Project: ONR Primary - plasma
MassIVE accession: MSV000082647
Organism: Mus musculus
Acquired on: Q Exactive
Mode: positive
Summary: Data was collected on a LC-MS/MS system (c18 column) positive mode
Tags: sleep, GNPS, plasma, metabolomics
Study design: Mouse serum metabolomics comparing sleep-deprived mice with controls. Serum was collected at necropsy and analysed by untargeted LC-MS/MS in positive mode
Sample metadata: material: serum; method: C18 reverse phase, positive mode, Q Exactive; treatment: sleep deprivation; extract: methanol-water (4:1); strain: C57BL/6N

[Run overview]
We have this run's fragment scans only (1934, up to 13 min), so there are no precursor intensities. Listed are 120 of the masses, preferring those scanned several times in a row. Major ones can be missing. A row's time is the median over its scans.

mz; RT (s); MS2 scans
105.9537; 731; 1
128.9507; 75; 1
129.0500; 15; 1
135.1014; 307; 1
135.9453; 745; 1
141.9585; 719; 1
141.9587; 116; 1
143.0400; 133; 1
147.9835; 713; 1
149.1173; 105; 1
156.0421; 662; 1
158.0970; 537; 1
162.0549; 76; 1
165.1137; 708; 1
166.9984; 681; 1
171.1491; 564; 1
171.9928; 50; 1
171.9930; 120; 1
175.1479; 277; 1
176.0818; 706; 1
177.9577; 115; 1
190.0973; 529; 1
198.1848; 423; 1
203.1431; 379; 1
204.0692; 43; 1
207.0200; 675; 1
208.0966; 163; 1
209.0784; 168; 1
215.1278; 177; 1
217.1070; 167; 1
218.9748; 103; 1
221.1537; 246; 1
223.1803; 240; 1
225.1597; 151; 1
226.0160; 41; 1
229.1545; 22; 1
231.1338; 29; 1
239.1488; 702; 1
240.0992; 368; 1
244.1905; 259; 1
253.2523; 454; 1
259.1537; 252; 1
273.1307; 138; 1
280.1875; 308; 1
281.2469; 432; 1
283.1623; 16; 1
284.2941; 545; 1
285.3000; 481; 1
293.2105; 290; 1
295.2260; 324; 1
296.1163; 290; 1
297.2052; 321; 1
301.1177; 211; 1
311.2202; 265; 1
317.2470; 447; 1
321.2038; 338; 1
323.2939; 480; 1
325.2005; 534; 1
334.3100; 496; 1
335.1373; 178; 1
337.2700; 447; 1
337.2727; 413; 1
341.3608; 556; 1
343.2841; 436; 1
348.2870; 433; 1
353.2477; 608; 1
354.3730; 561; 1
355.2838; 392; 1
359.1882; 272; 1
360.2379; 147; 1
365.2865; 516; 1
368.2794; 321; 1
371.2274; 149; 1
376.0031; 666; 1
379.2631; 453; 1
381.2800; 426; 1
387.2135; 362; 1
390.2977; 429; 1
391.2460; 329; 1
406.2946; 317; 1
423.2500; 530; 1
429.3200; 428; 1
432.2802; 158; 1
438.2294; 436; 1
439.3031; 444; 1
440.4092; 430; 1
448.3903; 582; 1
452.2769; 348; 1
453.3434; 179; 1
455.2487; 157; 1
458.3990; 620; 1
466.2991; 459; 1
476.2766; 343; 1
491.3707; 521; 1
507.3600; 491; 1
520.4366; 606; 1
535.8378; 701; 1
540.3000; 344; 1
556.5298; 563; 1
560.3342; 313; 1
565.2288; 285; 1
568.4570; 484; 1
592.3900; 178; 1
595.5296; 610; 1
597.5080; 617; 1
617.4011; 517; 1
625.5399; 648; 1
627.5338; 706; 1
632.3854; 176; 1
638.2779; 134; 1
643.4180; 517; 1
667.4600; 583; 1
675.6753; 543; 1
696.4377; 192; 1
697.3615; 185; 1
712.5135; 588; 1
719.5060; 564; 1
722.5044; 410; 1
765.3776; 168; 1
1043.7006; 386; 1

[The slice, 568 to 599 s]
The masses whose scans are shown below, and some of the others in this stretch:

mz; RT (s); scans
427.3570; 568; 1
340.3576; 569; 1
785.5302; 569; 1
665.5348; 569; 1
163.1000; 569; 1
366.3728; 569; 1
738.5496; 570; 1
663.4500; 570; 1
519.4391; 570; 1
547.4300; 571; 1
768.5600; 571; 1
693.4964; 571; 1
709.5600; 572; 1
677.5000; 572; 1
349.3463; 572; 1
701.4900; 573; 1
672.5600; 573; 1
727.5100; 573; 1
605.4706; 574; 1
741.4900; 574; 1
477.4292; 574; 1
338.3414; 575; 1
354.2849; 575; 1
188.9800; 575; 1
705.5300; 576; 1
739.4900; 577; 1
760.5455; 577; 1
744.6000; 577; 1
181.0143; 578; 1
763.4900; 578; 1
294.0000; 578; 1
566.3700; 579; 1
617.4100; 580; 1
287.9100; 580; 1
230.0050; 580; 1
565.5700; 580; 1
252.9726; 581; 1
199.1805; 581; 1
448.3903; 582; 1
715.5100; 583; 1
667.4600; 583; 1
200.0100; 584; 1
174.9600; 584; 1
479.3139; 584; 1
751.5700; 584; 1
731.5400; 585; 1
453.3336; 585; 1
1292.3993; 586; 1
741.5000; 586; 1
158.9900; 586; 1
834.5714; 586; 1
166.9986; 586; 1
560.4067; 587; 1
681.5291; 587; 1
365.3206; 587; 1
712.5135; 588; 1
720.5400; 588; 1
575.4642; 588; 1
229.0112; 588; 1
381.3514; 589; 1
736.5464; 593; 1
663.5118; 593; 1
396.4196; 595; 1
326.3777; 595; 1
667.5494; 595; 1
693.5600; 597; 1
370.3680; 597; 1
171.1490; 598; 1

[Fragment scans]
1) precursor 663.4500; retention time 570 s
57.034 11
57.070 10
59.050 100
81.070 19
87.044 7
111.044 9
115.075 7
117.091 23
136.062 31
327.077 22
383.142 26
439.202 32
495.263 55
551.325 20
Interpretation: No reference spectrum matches. No confident formula. By mass alone: 136.062 C5H6N5+, 117.091 C6H13O2+, 115.075 C6H11O2+, 111.044 C6H7O2+, 87.044 C4H7O2+, 81.070 C6H9+, 59.050 C3H7O+, 57.070 C4H9+, 57.034 C3H5O+. Commonly read as 136.062 (protonated adenine), though other structures fit.

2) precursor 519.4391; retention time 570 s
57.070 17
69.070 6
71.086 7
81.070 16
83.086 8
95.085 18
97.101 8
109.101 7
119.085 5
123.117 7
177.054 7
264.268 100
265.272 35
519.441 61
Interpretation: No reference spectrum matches. No confident formula. By mass alone: 123.117 C9H15+, 119.085 C9H11+, 109.101 C8H13+, 97.101 C7H13+, 95.085 C7H11+, 83.086 C6H11+, 81.070 C6H9+, 71.086 C5H11+, 69.070 C5H9+, 57.070 C4H9+.

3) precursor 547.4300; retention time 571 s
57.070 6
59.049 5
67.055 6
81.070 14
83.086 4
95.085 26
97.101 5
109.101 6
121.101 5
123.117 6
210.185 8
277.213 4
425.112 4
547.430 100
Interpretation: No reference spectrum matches. Formula candidates: C29H59N2O7+ 0.11. By mass alone: 123.117 C9H15+, 121.101 C9H13+, 109.101 C8H13+, 97.101 C7H13+, 95.085 C7H11+, 83.086 C6H11+, 81.070 C6H9+, 67.055 C5H7+, 59.049 C3H7O+, 57.070 C4H9+.

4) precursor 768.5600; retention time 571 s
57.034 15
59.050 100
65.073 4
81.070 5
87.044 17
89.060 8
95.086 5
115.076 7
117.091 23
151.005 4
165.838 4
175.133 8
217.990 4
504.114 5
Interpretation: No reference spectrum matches. No confident formula. By mass alone: 117.091 C6H13O2+, 115.076 C6H11O2+, 95.086 C7H11+, 89.060 C4H9O2+, 87.044 C4H7O2+, 81.070 C6H9+, 59.050 C3H7O+, 57.034 C3H5O+.

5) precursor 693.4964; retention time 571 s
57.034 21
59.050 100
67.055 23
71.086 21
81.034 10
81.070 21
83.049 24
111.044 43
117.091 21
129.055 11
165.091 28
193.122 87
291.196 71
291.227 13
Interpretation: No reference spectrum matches. Formula candidates: C39H70N2O6P+ 0.16. By mass alone: 165.091 C10H13O2+, 129.055 C6H9O3+, 117.091 C6H13O2+, 111.044 C6H7O2+, 83.049 C5H7O+, 81.070 C6H9+, 81.034 C5H5O+, 71.086 C5H11+, 67.055 C5H7+, 59.050 C3H7O+, 57.034 C3H5O+.

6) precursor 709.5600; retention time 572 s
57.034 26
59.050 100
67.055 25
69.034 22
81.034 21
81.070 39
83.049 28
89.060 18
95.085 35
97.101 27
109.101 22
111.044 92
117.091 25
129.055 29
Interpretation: Best ion formula, uncertain: C42H77O8+. Estimated probability 0.70.
Peak assignments: m/z 57.034 C3H5O+; m/z 59.050 C3H7O+; m/z 67.055 C5H7+; m/z 69.034 C4H5O+; m/z 81.034 C5H5O+; m/z 81.070 C6H9+; m/z 83.049 C5H7O+; m/z 95.085 C7H11+; m/z 97.101 C7H13+; m/z 109.101 C8H13+; m/z 111.044 C6H7O2+; m/z 117.091 C6H13O2+; m/z 129.055 C6H9O3+

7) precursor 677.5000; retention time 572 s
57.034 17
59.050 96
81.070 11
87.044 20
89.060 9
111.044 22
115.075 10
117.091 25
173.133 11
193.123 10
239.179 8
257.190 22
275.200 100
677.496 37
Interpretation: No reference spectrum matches. Formula candidates: C40H69O8+ 0.25. By mass alone: 173.133 C13H17+, 117.091 C6H13O2+, 115.075 C6H11O2+, 111.044 C6H7O2+, 89.060 C4H9O2+, 87.044 C4H7O2+, 81.070 C6H9+, 59.050 C3H7O+, 57.034 C3H5O+.

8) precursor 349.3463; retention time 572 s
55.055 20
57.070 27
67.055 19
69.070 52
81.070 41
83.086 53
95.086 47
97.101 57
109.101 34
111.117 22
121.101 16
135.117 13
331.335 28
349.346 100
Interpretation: Ion formula C24H45O+; adduct and structure open. Estimated probability 1.00. Likely class: Fatty Acyls.
Peak assignments: m/z 55.055 C4H7+; m/z 57.070 C4H9+; m/z 67.055 C5H7+; m/z 69.070 C5H9+; m/z 81.070 C6H9+; m/z 83.086 C6H11+; m/z 95.086 C7H11+; m/z 97.101 C7H13+; m/z 109.101 C8H13+; m/z 111.117 C8H15+; m/z 121.101 C9H13+; m/z 135.117 C10H15+; m/z 331.335 C24H43+; m/z 349.346 C24H45O+ precursor

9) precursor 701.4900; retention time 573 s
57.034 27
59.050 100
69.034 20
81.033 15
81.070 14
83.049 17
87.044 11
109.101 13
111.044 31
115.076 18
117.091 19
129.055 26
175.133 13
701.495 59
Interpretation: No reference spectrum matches. Formula candidates: C42H70O6P+ 0.58. Top candidate: [M+H]+ of C42H69O6P. Assuming C42H70O6P+: fragment formulas: 175.133 C9H19O3+, 129.055 C6H9O3+, 117.091 C6H13O2+, 115.076 C6H11O2+, 111.044 C6H7O2+, 109.101 C8H13+, 87.044 C4H7O2+, 83.049 C5H7O+, 81.070 C6H9+, 81.033 C5H5O+, 69.034 C4H5O+, 59.050 C3H7O+, 57.034 C3H5O+.

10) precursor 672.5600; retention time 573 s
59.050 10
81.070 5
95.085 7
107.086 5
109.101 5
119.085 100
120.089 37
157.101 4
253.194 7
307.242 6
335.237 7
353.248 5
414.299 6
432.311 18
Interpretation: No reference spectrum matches. No confident formula. By mass alone: 119.085 C9H11+, 107.086 C8H11+, 95.085 C7H11+, 81.070 C6H9+, 59.050 C3H7O+.

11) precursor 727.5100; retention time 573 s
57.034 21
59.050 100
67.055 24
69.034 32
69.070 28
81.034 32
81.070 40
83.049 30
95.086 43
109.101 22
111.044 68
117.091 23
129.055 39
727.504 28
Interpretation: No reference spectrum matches. Formula candidates: C39H71N2O10+ 0.50. By mass alone: 129.055 C6H9O3+, 117.091 C6H13O2+, 111.044 C6H7O2+, 109.101 C8H13+, 95.086 C7H11+, 83.049 C5H7O+, 81.070 C6H9+, 81.034 C5H5O+, 69.070 C5H9+, 69.034 C4H5O+, 67.055 C5H7+, 59.050 C3H7O+, 57.034 C3H5O+.

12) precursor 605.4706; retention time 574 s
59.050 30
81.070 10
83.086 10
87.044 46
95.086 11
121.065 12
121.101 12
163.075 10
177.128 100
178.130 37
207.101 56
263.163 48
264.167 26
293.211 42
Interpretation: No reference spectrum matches. No confident formula. By mass alone: 121.101 C9H13+, 121.065 C8H9O+, 95.086 C7H11+, 87.044 C4H7O2+, 83.086 C6H11+, 81.070 C6H9+, 59.050 C3H7O+.

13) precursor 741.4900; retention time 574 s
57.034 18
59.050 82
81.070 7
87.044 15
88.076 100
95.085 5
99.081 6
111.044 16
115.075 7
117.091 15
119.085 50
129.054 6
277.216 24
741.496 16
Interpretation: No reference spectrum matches. Formula candidates: C39H69N2O11+ 0.19. By mass alone: 129.054 C6H9O3+, 119.085 C9H11+, 117.091 C6H13O2+, 115.075 C6H11O2+, 111.044 C6H7O2+, 99.081 C6H11O+, 95.085 C7H11+, 88.076 C4H10NO+, 87.044 C4H7O2+, 81.070 C6H9+, 59.050 C3H7O+, 57.034 C3H5O+.

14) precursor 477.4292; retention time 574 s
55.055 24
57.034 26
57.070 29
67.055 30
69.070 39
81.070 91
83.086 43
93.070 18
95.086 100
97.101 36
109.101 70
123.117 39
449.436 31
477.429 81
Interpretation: Ion formula C31H57O3+; adduct and structure open. Estimated probability 0.92.
Peak assignments: m/z 55.055 C4H7+; m/z 57.034 C3H5O+; m/z 57.070 C4H9+; m/z 67.055 C5H7+; m/z 69.070 C5H9+; m/z 81.070 C6H9+; m/z 83.086 C6H11+; m/z 93.070 C7H9+; m/z 95.086 C7H11+; m/z 97.101 C7H13+; m/z 109.101 C8H13+; m/z 123.117 C9H15+; m/z 449.436 C30H57O2+; m/z 477.429 C31H57O3+ precursor

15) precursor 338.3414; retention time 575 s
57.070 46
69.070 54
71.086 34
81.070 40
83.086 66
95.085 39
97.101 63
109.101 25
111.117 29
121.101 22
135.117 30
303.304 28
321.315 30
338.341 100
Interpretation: Likely formula C22H43NO ([M+H]+, ion C22H44NO+). Estimated probability 0.95. Likely class: Fatty Acyls.
Peak assignments: m/z 57.070 C4H9+; m/z 69.070 C5H9+; m/z 71.086 C5H11+; m/z 81.070 C6H9+; m/z 83.086 C6H11+; m/z 95.085 C7H11+; m/z 97.101 C7H13+; m/z 109.101 C8H13+; m/z 111.117 C8H15+; m/z 121.101 C9H13+; m/z 135.117 C10H15+; m/z 303.304 C22H39+; m/z 321.315 C22H41O+; m/z 338.341 C22H44NO+ precursor

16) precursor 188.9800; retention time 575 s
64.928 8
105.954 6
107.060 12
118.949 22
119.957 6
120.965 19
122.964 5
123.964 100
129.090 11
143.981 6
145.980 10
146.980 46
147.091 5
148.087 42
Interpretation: Likely inorganic or metal-containing ion. Estimated probability 0.80.

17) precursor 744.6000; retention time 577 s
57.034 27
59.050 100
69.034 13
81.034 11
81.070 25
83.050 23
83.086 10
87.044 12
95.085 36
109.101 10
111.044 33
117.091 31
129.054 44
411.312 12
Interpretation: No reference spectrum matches. Formula candidates: C41H83N3O6P+ 0.46; C42H82NO9+ 0.14. By mass alone: 129.054 C6H9O3+, 117.091 C6H13O2+, 111.044 C6H7O2+, 109.101 C8H13+, 95.085 C7H11+, 87.044 C4H7O2+, 83.086 C6H11+, 83.050 C5H7O+, 81.070 C6H9+, 81.034 C5H5O+, 69.034 C4H5O+, 59.050 C3H7O+, 57.034 C3H5O+.

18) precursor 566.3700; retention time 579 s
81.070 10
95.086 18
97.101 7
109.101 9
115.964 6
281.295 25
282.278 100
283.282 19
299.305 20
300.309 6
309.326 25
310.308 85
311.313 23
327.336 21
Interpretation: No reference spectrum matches. No confident formula. By mass alone: 109.101 C8H13+, 97.101 C7H13+, 95.086 C7H11+, 81.070 C6H9+.

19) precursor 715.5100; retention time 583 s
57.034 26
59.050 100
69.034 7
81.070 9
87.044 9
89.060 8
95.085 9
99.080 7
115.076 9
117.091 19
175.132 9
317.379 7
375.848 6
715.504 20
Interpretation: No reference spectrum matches. Formula candidates: C41H72NaO8+ 0.14. By mass alone: 117.091 C6H13O2+, 115.076 C6H11O2+, 99.080 C6H11O+, 95.085 C7H11+, 89.060 C4H9O2+, 87.044 C4H7O2+, 81.070 C6H9+, 69.034 C4H5O+, 59.050 C3H7O+, 57.034 C3H5O+.

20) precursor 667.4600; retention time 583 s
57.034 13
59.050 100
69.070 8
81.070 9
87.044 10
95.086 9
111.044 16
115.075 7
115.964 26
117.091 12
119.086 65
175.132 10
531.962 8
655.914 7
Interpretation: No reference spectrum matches. No confident formula. By mass alone: 119.086 C9H11+, 117.091 C6H13O2+, 115.075 C6H11O2+, 111.044 C6H7O2+, 95.086 C7H11+, 87.044 C4H7O2+, 81.070 C6H9+, 69.070 C5H9+, 59.050 C3H7O+, 57.034 C3H5O+.

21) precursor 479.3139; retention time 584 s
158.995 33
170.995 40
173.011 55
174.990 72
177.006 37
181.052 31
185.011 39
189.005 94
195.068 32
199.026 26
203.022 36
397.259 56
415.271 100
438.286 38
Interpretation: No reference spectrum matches. No confident formula.

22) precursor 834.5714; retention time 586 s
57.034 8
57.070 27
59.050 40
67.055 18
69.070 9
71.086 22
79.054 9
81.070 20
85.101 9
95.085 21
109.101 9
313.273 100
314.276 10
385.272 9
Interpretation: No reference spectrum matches. No confident formula. By mass alone: 109.101 C8H13+, 95.085 C7H11+, 85.101 C6H13+, 81.070 C6H9+, 79.054 C6H7+, 71.086 C5H11+, 69.070 C5H9+, 67.055 C5H7+, 59.050 C3H7O+, 57.070 C4H9+, 57.034 C3H5O+.

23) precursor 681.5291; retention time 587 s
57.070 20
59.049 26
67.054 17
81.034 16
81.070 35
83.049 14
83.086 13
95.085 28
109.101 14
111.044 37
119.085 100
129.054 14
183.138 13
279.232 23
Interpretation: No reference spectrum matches. Formula candidates: C40H73O8+ 0.89. Top candidate: [M+H]+ of C40H72O8. Assuming C40H73O8+: assigned ions: 279.232 C18H31O2+, 183.138 C11H19O2+, 129.054 C6H9O3+, 119.085 C9H11+, 111.044 C6H7O2+, 109.101 C8H13+, 95.085 C7H11+, 83.086 C6H11+, 83.049 C5H7O+, 81.070 C6H9+, 81.034 C5H5O+, 67.054 C5H7+, 59.049 C3H7O+, 57.070 C4H9+.

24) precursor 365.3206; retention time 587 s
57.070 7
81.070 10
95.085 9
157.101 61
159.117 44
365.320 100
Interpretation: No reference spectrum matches. Formula candidates: C27H41+ 0.78. Assuming C27H41+: assigned product ions: 159.117 C12H15+, 157.101 C12H13+, 95.085 C7H11+, 81.070 C6H9+, 57.070 C4H9+.

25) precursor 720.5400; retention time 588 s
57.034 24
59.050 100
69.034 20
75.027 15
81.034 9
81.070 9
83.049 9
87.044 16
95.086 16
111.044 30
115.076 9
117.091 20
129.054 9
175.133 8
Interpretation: Ion C42H74NO8+; neutral C42H73NO8, RDBE 7; structure open.
Peak assignments: m/z 57.034 C3H5O+; m/z 59.050 C3H7O+; m/z 69.034 C4H5O+; m/z 81.034 C5H5O+; m/z 81.070 C6H9+; m/z 83.049 C5H7O+; m/z 87.044 C4H7O2+; m/z 95.086 C7H11+; m/z 111.044 C6H7O2+; m/z 115.076 C6H11O2+; m/z 117.091 C6H13O2+; m/z 129.054 C6H9O3+; m/z 175.133 C9H19O3+

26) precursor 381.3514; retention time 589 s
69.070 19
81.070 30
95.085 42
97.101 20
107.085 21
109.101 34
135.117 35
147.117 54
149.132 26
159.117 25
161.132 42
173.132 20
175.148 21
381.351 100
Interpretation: Likely formula C28H46O ([M+H-H2O]+, ion C28H45+). Estimated probability 0.71. Likely class: Steroids and steroid derivatives.
Chance of each structure for C28H46O [M+H-H2O]+: 24-Methylenecholesterol, C=C(CCC(C)C1CCC2C3CC=C4CC(O)CCC4(C)C3CCC12C)C(C)C 0.12; not listed 0.88
Peak assignments: m/z 69.070 C5H9+; m/z 81.070 C6H9+; m/z 95.085 C7H11+; m/z 97.101 C7H13+; m/z 107.085 C8H11+; m/z 109.101 C8H13+; m/z 135.117 C10H15+; m/z 147.117 C11H15+; m/z 149.132 C11H17+; m/z 159.117 C12H15+; m/z 161.132 C12H17+; m/z 173.132 C13H17+; m/z 175.148 C13H19+; m/z 381.351 C28H45+ precursor

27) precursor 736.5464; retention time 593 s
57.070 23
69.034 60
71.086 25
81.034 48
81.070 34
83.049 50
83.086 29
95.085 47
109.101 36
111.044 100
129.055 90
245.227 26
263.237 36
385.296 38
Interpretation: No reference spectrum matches. Formula candidates: C39H79NO9P+ 0.53; C41H74N3O8+ 0.12. Top candidate: [M+H]+ of C39H78NO9P. Assuming C39H79NO9P+: fragments: 385.296 C22H41O5+, 263.237 C18H31O+, 245.227 C18H29+, 129.055 C6H9O3+, 111.044 C6H7O2+, 109.101 C8H13+, 95.085 C7H11+, 83.086 C6H11+, 83.049 C5H7O+, 81.070 C6H9+, 81.034 C5H5O+, 71.086 C5H11+, 69.034 C4H5O+, 57.070 C4H9+.

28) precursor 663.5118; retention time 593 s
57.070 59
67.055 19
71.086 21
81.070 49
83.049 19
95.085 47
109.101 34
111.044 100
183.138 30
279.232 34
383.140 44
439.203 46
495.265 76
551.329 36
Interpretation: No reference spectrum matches. No confident formula. By mass alone: 111.044 C6H7O2+, 109.101 C8H13+, 95.085 C7H11+, 83.049 C5H7O+, 81.070 C6H9+, 71.086 C5H11+, 67.055 C5H7+, 57.070 C4H9+.

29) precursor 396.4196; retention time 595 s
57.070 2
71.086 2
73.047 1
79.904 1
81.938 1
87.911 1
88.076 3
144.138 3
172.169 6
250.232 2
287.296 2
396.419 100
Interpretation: Likely formula C26H53NO ([M+H]+, ion C26H54NO+). Estimated probability 0.83.
Chance of each structure for C26H53NO [M+H]+: N-hexadecyldecanamide, CCCCCCCCCCCCCCCCNC(=O)CCCCCCCCC 0.43; N-octadecyloctanamide, CCCCCCCCCCCCCCCCCCNC(=O)CCCCCCC 0.34; not listed 0.23
Peak assignments: m/z 57.070 C4H9+; m/z 71.086 C5H11+; m/z 88.076 C4H10NO+; m/z 144.138 C8H18NO+; m/z 172.169 C10H22NO+; m/z 396.419 C26H54NO+ precursor

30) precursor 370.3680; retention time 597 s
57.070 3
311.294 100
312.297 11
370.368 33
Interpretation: Likely formula C23H48NO2 ([M]+, ion C23H48NO2+). Estimated probability 0.96. Likely class: Organonitrogen compounds.
Chance of each structure for C23H48NO2 [M]+: Choline stearate, CCCCCCCCCCCCCCCCCC(=O)OCC[N+](C)(C)C 0.56; not listed 0.44
Peak assignments: m/z 311.294 C20H39O2+; m/z 370.368 C23H48NO2+ precursor

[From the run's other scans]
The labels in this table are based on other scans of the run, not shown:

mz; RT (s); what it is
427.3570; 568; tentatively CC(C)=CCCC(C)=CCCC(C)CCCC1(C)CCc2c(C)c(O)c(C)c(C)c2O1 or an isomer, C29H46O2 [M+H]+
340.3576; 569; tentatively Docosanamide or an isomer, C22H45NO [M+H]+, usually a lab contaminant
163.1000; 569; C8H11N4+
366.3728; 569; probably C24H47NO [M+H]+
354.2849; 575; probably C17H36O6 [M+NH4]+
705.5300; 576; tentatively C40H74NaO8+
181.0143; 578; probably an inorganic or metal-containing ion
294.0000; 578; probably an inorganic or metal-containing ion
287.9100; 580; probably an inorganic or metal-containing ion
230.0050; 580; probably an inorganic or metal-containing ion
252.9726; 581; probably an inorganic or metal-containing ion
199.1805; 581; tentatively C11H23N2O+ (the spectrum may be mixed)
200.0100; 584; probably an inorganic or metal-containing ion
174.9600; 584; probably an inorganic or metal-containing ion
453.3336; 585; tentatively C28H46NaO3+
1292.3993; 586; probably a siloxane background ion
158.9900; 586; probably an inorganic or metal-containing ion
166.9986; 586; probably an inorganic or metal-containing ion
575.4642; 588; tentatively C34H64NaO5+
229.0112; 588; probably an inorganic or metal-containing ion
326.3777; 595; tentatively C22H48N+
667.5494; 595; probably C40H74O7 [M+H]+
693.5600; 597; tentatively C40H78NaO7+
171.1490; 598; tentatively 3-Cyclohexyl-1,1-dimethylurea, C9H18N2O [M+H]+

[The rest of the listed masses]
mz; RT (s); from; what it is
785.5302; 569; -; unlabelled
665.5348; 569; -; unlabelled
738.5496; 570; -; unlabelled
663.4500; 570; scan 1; unlabelled
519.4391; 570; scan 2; unlabelled
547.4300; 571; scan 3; unlabelled
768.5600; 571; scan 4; unlabelled
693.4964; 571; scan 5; unlabelled
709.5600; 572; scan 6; tentatively C42H77O8+
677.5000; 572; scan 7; unlabelled
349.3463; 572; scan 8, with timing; probably [M+H-NH3]+ of the molecule that gives 366.3728 (C24H47NO)
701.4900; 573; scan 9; unlabelled
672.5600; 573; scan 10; unlabelled
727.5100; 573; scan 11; unlabelled
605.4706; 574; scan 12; unlabelled
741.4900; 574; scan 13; unlabelled
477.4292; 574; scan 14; C31H57O3+
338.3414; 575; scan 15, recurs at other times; probably C22H43NO [M+H]+ (perhaps background, or a peak's tail)
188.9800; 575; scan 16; probably an inorganic or metal-containing ion
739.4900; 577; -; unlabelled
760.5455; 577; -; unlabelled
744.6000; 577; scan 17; unlabelled
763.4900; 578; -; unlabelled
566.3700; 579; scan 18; unlabelled
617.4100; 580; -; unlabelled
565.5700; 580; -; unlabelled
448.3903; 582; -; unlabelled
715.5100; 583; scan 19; unlabelled
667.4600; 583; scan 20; unlabelled
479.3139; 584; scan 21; unlabelled
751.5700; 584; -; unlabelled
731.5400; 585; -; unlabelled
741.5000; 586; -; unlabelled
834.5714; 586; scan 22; unlabelled
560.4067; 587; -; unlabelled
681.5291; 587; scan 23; unlabelled
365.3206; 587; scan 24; unlabelled
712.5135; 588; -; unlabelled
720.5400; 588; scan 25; C42H74NO8+
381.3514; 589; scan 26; probably C28H46O [M+H-H2O]+
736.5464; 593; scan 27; unlabelled
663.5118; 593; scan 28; unlabelled
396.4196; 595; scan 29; probably C26H53NO [M+H]+
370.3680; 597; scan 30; probably C23H48NO2 [M]+

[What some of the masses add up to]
- At 569 s, 2 masses probably come from one molecule, C24H47NO: 366.3728 [M+H]+ and 349.3463 [M+H-NH3]+.